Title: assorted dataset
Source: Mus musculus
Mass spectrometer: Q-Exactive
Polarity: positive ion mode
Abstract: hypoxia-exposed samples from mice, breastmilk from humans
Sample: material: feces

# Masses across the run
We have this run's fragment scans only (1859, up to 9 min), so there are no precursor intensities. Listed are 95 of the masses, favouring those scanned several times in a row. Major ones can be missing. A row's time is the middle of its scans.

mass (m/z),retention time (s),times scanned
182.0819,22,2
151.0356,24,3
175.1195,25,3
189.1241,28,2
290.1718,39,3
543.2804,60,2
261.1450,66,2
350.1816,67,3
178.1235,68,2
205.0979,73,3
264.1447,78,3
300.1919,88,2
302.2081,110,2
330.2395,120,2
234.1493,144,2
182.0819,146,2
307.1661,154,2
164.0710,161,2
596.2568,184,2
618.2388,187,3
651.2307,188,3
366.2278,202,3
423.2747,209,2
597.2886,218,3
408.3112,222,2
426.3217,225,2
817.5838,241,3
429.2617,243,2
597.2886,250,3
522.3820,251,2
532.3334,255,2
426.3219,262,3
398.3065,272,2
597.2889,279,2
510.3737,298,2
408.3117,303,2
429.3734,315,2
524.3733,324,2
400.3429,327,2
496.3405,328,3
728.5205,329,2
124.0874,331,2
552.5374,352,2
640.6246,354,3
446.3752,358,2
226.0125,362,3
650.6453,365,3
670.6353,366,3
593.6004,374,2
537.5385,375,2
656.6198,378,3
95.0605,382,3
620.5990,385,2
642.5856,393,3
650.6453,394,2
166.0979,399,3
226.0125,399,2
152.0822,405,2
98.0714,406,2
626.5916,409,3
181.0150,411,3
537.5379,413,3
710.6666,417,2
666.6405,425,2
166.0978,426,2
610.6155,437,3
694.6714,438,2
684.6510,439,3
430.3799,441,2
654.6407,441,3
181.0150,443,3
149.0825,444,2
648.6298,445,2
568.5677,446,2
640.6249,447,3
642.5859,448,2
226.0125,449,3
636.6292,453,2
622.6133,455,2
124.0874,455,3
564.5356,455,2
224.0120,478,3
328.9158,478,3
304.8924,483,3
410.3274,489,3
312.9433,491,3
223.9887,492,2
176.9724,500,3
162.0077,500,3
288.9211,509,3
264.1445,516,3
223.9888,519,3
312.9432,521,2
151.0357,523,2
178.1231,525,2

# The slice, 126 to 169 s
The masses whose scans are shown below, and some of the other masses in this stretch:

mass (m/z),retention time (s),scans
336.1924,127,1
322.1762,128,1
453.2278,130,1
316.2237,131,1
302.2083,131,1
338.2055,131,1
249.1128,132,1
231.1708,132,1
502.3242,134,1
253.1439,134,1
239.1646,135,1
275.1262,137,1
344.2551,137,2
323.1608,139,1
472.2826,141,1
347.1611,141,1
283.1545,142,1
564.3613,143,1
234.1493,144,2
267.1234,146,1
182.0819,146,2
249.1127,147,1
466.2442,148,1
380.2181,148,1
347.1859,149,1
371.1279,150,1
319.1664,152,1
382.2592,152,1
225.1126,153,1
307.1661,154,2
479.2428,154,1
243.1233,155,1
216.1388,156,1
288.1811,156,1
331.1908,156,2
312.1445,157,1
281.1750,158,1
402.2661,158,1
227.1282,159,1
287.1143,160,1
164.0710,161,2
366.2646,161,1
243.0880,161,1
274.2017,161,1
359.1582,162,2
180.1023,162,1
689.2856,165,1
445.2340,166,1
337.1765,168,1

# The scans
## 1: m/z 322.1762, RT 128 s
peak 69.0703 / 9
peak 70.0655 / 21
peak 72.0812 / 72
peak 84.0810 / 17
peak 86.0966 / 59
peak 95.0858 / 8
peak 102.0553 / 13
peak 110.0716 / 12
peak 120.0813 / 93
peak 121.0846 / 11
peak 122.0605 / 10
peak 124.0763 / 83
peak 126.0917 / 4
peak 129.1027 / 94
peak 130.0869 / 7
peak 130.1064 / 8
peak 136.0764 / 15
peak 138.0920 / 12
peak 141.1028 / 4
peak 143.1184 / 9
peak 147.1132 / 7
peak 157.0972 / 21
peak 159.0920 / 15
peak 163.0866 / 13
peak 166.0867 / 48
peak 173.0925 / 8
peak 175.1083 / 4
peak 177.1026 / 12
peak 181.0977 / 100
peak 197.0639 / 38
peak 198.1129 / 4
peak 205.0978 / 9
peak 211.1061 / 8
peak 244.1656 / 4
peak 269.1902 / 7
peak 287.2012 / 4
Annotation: C16H24N3O4+; most likely C16H23N3O4 as [M+H]+. No structure assigned. Confidence 0.96.

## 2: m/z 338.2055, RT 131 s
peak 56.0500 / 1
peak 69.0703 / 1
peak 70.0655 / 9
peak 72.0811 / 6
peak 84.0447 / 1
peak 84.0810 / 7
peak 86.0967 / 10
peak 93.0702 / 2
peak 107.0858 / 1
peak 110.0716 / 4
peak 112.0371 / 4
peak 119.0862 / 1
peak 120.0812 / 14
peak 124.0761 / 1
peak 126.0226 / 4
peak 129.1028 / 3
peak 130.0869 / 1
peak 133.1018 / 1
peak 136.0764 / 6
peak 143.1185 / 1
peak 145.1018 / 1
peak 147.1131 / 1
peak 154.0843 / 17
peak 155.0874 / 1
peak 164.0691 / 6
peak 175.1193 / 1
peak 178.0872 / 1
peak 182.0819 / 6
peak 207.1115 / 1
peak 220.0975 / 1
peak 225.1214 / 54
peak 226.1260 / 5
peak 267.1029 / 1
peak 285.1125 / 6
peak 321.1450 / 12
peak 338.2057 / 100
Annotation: C15H29N3NaO4+; most likely C15H29N3O4 as [M+Na]+. No structure assigned. Confidence 0.95.

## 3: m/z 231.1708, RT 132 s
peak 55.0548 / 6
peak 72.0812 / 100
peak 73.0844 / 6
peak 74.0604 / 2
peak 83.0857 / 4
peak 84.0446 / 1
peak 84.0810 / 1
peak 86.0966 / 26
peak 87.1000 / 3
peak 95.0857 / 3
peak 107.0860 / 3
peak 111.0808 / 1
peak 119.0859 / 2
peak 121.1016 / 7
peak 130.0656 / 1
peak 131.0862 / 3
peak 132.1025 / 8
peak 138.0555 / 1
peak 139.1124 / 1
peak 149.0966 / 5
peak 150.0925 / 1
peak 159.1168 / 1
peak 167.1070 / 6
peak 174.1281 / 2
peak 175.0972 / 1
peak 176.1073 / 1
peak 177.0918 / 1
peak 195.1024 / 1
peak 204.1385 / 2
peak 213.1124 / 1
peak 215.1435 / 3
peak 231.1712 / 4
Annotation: Composition C11H23N2O3+; not identified further. Confidence 1.00. Likely class: Carboxylic acids and derivatives.

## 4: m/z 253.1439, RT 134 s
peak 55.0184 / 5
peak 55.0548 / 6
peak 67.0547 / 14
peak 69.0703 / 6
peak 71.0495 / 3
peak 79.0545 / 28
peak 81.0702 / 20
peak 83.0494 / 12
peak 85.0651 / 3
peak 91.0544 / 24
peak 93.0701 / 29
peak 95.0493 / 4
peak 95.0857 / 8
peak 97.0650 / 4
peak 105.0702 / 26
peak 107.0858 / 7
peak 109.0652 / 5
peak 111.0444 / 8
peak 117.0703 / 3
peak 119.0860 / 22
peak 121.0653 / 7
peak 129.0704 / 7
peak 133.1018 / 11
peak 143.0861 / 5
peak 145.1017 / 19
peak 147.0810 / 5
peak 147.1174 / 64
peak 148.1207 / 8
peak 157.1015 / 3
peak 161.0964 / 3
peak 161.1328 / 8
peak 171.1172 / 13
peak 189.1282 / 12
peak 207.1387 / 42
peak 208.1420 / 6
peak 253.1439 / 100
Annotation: Assigned ions: 207.1387 C13H19O2+, 147.1174 C11H15+, 93.0701 C7H9+, 79.0545 C6H7+. C14H21O4+; most likely C14H20O4 as [M+H]+. No structure assigned. Confidence 0.86.

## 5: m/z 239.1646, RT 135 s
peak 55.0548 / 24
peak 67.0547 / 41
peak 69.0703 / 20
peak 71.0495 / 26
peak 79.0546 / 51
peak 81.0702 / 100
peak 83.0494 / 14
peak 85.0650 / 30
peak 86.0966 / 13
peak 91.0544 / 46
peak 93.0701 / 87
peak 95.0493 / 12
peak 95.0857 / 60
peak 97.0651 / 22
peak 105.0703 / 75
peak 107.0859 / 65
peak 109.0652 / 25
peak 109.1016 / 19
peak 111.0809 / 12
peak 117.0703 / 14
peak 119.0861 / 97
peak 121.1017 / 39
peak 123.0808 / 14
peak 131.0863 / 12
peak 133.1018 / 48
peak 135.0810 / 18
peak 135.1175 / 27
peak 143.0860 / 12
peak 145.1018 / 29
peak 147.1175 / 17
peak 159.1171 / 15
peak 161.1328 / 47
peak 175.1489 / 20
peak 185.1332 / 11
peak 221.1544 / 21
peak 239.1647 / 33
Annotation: Precursor ion composition C14H23O3+; no structure assigned.

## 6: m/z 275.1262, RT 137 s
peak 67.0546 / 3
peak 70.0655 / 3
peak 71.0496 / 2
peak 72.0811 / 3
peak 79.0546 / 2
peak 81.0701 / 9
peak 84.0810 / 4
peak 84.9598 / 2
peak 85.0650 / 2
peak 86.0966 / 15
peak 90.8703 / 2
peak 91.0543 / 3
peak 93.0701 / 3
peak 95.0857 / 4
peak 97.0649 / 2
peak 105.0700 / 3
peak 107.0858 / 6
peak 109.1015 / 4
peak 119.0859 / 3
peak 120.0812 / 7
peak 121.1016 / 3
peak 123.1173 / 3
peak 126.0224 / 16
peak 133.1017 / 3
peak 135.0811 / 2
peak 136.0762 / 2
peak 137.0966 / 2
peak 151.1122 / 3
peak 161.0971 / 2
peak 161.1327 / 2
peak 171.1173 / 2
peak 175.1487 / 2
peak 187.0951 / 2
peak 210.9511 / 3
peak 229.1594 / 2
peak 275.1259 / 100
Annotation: Elutes with scan 4, and together they fit one molecule, C14H20O4, as [M+H]+ there and [M+Na]+ here. From this scan alone: Small ions: 120.0812 C8H10N+, 107.0858 C8H11+, 86.0966 C5H12N+, 84.0810 C5H10N+, 81.0701 C6H9+. Possible markers: 120.0812 (phenylalanine immonium), 86.0966 (leucine or isoleucine immonium), 84.0810 (lysine or pipecolate immonium). No confident formula. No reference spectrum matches.

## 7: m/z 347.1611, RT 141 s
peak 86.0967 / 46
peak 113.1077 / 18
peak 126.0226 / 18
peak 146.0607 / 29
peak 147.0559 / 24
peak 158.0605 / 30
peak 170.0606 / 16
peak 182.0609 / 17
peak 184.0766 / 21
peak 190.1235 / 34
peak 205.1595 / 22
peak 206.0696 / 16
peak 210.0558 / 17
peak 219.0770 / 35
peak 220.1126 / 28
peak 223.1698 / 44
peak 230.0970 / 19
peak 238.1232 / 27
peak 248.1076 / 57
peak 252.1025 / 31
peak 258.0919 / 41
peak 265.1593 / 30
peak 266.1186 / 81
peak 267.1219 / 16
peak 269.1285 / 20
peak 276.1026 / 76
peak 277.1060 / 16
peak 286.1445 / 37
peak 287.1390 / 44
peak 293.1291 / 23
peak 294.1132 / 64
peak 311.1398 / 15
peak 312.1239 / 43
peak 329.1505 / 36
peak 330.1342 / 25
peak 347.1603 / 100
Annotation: Formula C18H22N2O5 ([M+H]+), rings plus double bonds: 9. No structure assigned.

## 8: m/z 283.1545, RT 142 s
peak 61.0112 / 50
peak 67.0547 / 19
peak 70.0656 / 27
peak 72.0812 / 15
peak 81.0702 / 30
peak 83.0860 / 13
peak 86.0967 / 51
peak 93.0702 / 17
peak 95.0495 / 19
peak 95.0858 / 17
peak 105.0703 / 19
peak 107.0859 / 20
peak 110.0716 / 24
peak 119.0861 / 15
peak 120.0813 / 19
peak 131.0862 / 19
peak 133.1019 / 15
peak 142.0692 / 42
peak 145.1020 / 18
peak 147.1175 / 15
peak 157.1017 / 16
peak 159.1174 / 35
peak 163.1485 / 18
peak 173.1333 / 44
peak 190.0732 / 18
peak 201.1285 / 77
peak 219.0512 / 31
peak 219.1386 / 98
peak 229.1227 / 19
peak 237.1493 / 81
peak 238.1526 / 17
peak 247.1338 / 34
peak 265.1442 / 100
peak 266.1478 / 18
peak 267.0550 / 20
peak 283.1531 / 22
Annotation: Losses from the precursor: H2O to 265.1442, 2 H2O to 247.1338, CH2O2 to 237.1493, CH2O2 + H2O to 219.1386. Small ions: 173.1333 C13H17+, 159.1174 C12H15+, 86.0967 C5H12N+, 81.0702 C6H9+, 70.0656 C4H8N+. Possible markers: 86.0967 (leucine or isoleucine immonium), 70.0656 (proline immonium). No confident formula. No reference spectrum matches.

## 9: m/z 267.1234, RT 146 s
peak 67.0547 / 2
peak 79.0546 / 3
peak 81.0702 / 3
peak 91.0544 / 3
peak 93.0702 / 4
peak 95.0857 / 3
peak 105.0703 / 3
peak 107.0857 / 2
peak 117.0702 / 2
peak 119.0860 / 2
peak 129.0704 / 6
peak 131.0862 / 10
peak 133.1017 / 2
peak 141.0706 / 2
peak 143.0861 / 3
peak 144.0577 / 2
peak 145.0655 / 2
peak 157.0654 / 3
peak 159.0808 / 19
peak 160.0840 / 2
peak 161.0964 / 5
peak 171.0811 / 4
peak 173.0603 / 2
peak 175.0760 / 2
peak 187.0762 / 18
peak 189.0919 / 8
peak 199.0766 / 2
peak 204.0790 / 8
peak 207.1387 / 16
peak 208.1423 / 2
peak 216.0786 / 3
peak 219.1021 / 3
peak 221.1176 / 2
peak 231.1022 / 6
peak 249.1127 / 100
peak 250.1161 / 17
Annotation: C14H19O5+; most likely C14H18O5 as [M+H]+. No structure assigned. Confidence 0.91.

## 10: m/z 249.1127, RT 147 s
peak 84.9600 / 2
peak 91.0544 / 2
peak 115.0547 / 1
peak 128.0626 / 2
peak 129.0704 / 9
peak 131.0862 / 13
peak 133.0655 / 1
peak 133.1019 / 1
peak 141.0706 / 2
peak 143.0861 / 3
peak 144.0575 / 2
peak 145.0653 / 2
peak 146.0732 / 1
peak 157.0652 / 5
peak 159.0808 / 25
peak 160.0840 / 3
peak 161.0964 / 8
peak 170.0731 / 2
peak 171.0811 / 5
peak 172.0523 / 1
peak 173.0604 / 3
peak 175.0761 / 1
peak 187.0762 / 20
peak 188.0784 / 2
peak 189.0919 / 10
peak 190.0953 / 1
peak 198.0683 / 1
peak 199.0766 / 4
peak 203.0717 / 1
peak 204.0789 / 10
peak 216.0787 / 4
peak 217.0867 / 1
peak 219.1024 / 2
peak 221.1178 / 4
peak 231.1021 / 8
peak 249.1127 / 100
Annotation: Comes out with scan 9, and the two masses fit one molecule, C14H18O5, as [M+H]+ there and [M+H-H2O]+ here. The ion is then C14H17O4+.

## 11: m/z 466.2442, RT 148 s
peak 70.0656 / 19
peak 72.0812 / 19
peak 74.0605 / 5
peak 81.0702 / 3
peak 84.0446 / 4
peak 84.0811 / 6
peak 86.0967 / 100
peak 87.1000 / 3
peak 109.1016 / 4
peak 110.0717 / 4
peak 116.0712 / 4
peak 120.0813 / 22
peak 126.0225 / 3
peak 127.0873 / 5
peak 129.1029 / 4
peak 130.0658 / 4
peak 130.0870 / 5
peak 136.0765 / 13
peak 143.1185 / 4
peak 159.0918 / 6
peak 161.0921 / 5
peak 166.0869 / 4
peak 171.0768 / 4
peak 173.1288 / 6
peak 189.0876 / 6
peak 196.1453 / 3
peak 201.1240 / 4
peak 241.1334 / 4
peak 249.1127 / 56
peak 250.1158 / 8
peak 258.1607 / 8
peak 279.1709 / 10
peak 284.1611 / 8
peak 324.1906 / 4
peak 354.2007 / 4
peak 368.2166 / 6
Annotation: Small ions: 136.0765 C8H10NO+, 120.0813 C8H10N+, 86.0967 C5H12N+, 72.0812 C4H10N+, 70.0656 C4H8N+. Possible markers: 120.0813 (phenylalanine immonium), 86.0967 (leucine or isoleucine immonium), 70.0656 (proline immonium). No confident formula. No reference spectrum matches.

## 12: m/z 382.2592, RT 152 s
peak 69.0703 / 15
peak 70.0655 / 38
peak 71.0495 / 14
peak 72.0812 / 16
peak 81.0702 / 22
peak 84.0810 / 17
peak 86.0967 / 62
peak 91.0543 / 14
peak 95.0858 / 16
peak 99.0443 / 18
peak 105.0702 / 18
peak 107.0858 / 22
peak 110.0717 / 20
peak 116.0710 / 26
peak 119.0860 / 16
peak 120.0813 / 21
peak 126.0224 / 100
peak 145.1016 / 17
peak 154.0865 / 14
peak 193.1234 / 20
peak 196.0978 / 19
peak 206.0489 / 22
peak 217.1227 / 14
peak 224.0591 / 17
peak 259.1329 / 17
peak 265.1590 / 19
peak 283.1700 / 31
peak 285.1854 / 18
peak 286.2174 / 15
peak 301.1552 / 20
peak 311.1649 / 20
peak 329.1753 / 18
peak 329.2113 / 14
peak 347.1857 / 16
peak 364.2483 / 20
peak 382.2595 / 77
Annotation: Losses from the precursor: H2O to 364.2483. Tentative composition C21H36NO5+. Confidence 0.54.

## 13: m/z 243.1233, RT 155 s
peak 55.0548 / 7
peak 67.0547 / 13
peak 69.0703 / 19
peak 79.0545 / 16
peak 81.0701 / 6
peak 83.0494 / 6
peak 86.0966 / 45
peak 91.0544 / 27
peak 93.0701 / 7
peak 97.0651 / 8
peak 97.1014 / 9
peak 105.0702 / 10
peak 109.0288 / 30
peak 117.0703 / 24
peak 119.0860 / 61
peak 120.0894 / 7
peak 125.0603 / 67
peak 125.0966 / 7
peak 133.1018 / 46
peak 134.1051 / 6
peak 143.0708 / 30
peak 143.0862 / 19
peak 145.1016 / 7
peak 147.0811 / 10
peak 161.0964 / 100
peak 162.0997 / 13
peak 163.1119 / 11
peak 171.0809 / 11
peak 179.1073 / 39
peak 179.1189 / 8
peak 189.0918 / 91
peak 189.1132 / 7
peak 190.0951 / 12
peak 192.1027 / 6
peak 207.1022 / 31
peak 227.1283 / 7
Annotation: Losses from the precursor: 2 H2O to 207.1022, 3 H2O to 189.0918, CH2O2 + H2O to 179.1073. Small ions: 133.1018 C10H13+, 125.0603 C7H9O2+, 119.0860 C9H11+, 109.0288 C6H5O2+, 86.0966 C5H12N+. Possible markers: 86.0966 (leucine or isoleucine immonium). No confident formula. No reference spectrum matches.

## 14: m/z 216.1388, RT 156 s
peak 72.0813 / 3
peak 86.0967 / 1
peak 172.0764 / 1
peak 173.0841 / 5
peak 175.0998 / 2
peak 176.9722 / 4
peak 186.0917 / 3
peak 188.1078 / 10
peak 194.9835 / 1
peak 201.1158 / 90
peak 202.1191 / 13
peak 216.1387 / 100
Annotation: C14H18NO+; most likely C14H17NO as [M+H]+. No structure assigned. Confidence 0.90.
Possible structures for C14H17NO [M+H]+ (probability): 6% 6-methoxy-4a-methyl-1,2,3,4-tetrahydrocarbazole, COc1ccc2c(c1)C1(C)CCCCC1=N2 | 5% 7-methoxy-9-methyl-1,2,3,4-tetrahydrocarbazole, COc1ccc2c3c(n(C)c2c1)CCCC3 | 5% 8-methoxy-5-methyl-2,3,4,9-tetrahydro-1H-carbazole, COc1ccc(C)c2c3c([nH]c12)CCCC3 | 4% COc1cc2c3c(c1)c(C)c(C)n3CCC2 | 4% 8-methoxy-9-methyl-1,2,3,4-tetrahydrocarbazole, COc1cccc2c3c(n(C)c12)CCCC3 | 76% something else

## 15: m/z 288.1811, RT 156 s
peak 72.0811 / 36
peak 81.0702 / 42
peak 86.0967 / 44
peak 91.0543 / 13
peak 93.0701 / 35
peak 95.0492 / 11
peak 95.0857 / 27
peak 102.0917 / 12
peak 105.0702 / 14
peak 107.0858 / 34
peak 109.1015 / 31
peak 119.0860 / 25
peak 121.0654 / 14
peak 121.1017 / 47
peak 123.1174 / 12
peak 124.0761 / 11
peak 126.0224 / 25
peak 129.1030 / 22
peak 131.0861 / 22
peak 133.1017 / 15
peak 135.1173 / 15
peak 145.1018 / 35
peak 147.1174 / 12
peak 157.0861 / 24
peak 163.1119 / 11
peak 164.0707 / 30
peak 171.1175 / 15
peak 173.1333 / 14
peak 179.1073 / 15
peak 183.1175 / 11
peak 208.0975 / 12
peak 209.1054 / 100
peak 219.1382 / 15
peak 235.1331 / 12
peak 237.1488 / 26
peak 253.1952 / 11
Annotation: Fragments: 121.1017 C9H13+, 86.0967 C5H12N+, 81.0702 C6H9+. Tentative composition C14H26NO5+. Confidence 0.77.

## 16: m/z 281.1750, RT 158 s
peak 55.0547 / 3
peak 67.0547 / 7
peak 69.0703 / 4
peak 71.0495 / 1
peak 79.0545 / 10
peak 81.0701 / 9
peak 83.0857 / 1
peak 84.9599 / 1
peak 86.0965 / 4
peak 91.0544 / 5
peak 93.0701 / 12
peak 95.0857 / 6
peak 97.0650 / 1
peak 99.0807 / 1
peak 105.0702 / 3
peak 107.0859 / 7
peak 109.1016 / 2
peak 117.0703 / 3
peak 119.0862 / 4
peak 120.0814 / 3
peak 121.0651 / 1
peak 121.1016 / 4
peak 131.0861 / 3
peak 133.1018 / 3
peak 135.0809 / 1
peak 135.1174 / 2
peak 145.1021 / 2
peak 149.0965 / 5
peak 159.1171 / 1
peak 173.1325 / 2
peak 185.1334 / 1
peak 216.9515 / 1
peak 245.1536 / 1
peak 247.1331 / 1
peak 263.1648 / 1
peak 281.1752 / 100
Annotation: Losses from the precursor: H2O to 263.1648, 2 H2O to 245.1536, C6H10O4 to 135.1174. Small ions: 107.0859 C8H11+, 93.0701 C7H9+, 81.0701 C6H9+, 79.0545 C6H7+, 67.0547 C5H7+. No confident formula. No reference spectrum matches.

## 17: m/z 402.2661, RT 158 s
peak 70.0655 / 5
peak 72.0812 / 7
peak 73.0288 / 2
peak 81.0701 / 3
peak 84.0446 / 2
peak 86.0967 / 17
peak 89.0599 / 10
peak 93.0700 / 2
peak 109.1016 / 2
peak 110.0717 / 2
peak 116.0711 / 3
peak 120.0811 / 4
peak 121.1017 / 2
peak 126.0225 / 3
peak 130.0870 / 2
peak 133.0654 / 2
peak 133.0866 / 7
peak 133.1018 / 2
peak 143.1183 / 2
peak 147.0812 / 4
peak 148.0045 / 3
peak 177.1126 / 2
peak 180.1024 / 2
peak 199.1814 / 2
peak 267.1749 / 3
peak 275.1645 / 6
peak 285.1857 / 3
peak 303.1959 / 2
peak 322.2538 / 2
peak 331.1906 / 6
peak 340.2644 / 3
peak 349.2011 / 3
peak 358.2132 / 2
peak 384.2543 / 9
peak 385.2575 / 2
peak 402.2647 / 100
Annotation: Small ions: 133.0866 C6H13O3+, 89.0599 C4H9O2+, 86.0967 C5H12N+, 72.0812 C4H10N+, 70.0655 C4H8N+. Possible markers: 133.0866 (polyethylene glycol unit), 89.0599 (polyethylene glycol unit), 86.0967 (leucine or isoleucine immonium). No confident formula. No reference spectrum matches.

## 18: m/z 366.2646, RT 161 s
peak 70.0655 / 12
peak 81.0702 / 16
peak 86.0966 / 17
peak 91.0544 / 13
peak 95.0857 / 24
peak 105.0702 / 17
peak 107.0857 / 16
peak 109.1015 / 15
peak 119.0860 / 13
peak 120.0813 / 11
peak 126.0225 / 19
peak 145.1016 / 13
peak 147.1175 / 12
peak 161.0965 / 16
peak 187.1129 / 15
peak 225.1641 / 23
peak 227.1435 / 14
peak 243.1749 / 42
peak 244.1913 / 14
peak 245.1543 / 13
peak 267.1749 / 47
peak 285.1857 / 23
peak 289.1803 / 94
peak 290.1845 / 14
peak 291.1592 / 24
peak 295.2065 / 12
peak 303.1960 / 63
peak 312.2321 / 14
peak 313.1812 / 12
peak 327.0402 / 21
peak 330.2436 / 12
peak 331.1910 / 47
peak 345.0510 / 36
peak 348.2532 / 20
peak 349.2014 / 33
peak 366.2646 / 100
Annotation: Composition C21H36NO4+; not identified further. Confidence 0.92.

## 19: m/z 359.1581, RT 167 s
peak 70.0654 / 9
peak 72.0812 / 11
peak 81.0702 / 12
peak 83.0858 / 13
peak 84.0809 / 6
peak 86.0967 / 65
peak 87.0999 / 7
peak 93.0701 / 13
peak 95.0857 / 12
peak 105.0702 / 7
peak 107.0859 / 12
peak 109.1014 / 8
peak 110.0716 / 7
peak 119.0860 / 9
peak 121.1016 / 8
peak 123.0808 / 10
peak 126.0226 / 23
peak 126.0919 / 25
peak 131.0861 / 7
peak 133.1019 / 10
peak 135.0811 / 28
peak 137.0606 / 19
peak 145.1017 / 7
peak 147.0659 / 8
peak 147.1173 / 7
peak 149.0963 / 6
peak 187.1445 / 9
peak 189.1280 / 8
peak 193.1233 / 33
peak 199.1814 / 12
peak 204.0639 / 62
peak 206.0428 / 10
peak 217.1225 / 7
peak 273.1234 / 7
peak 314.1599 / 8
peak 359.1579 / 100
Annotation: C17H24N2NaO5+; most likely C17H24N2O5 as [M+Na]+. No structure assigned. This scan alone may not settle the call. Confidence 0.73.

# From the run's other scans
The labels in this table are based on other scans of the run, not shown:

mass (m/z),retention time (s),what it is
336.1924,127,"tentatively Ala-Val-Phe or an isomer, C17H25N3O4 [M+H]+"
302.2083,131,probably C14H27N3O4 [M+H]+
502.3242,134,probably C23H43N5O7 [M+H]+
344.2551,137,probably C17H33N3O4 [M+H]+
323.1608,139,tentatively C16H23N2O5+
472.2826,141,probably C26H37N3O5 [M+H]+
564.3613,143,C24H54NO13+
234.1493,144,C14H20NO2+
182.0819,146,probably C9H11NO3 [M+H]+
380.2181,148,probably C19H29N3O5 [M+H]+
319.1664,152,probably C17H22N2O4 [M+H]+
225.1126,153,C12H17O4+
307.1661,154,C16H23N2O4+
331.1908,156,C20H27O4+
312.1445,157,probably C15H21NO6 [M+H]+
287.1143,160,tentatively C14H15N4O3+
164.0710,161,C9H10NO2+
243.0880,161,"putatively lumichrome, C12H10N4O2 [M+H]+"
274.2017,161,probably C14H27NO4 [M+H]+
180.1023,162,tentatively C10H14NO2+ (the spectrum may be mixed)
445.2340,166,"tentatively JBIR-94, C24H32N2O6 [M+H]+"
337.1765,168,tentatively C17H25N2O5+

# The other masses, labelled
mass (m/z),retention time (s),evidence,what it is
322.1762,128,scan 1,probably C16H23N3O4 [M+H]+
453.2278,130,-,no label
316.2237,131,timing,probably [M+H]+ of the molecule that gives 338.2055 (C15H29N3O4)
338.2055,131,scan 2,probably C15H29N3O4 [M+Na]+
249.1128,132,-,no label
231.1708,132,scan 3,C11H23N2O3+
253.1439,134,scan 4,probably C14H20O4 [M+H]+
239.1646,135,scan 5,C14H23O3+
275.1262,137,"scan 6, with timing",probably [M+Na]+ of the molecule that gives 253.1439 (C14H20O4)
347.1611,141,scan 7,probably C18H22N2O5 [M+H]+
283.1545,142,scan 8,no label
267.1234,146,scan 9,probably C14H18O5 [M+H]+
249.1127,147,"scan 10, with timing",probably [M+H-H2O]+ of the molecule that gives 267.1234 (C14H18O5)
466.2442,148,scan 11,no label
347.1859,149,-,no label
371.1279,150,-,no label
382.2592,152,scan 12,tentatively C21H36NO5+
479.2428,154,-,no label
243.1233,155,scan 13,no label
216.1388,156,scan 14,probably C14H17NO [M+H]+
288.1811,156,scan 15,tentatively C14H26NO5+
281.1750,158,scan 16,no label
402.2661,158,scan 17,no label
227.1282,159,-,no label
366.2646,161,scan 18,C21H36NO4+
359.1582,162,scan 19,probably C17H24N2O5 [M+Na]+
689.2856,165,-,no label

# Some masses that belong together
- At 131 s, 2 masses probably come from one molecule, C15H29N3O4: 338.2055 [M+Na]+ and 316.2237 [M+H]+.
- At 134 s, 2 masses probably come from one molecule, C14H20O4: 253.1439 [M+H]+ and 275.1262 [M+Na]+.
- At 146 s, 2 masses probably come from one molecule, C14H18O5: 267.1234 [M+H]+ and 249.1127 [M+H-H2O]+.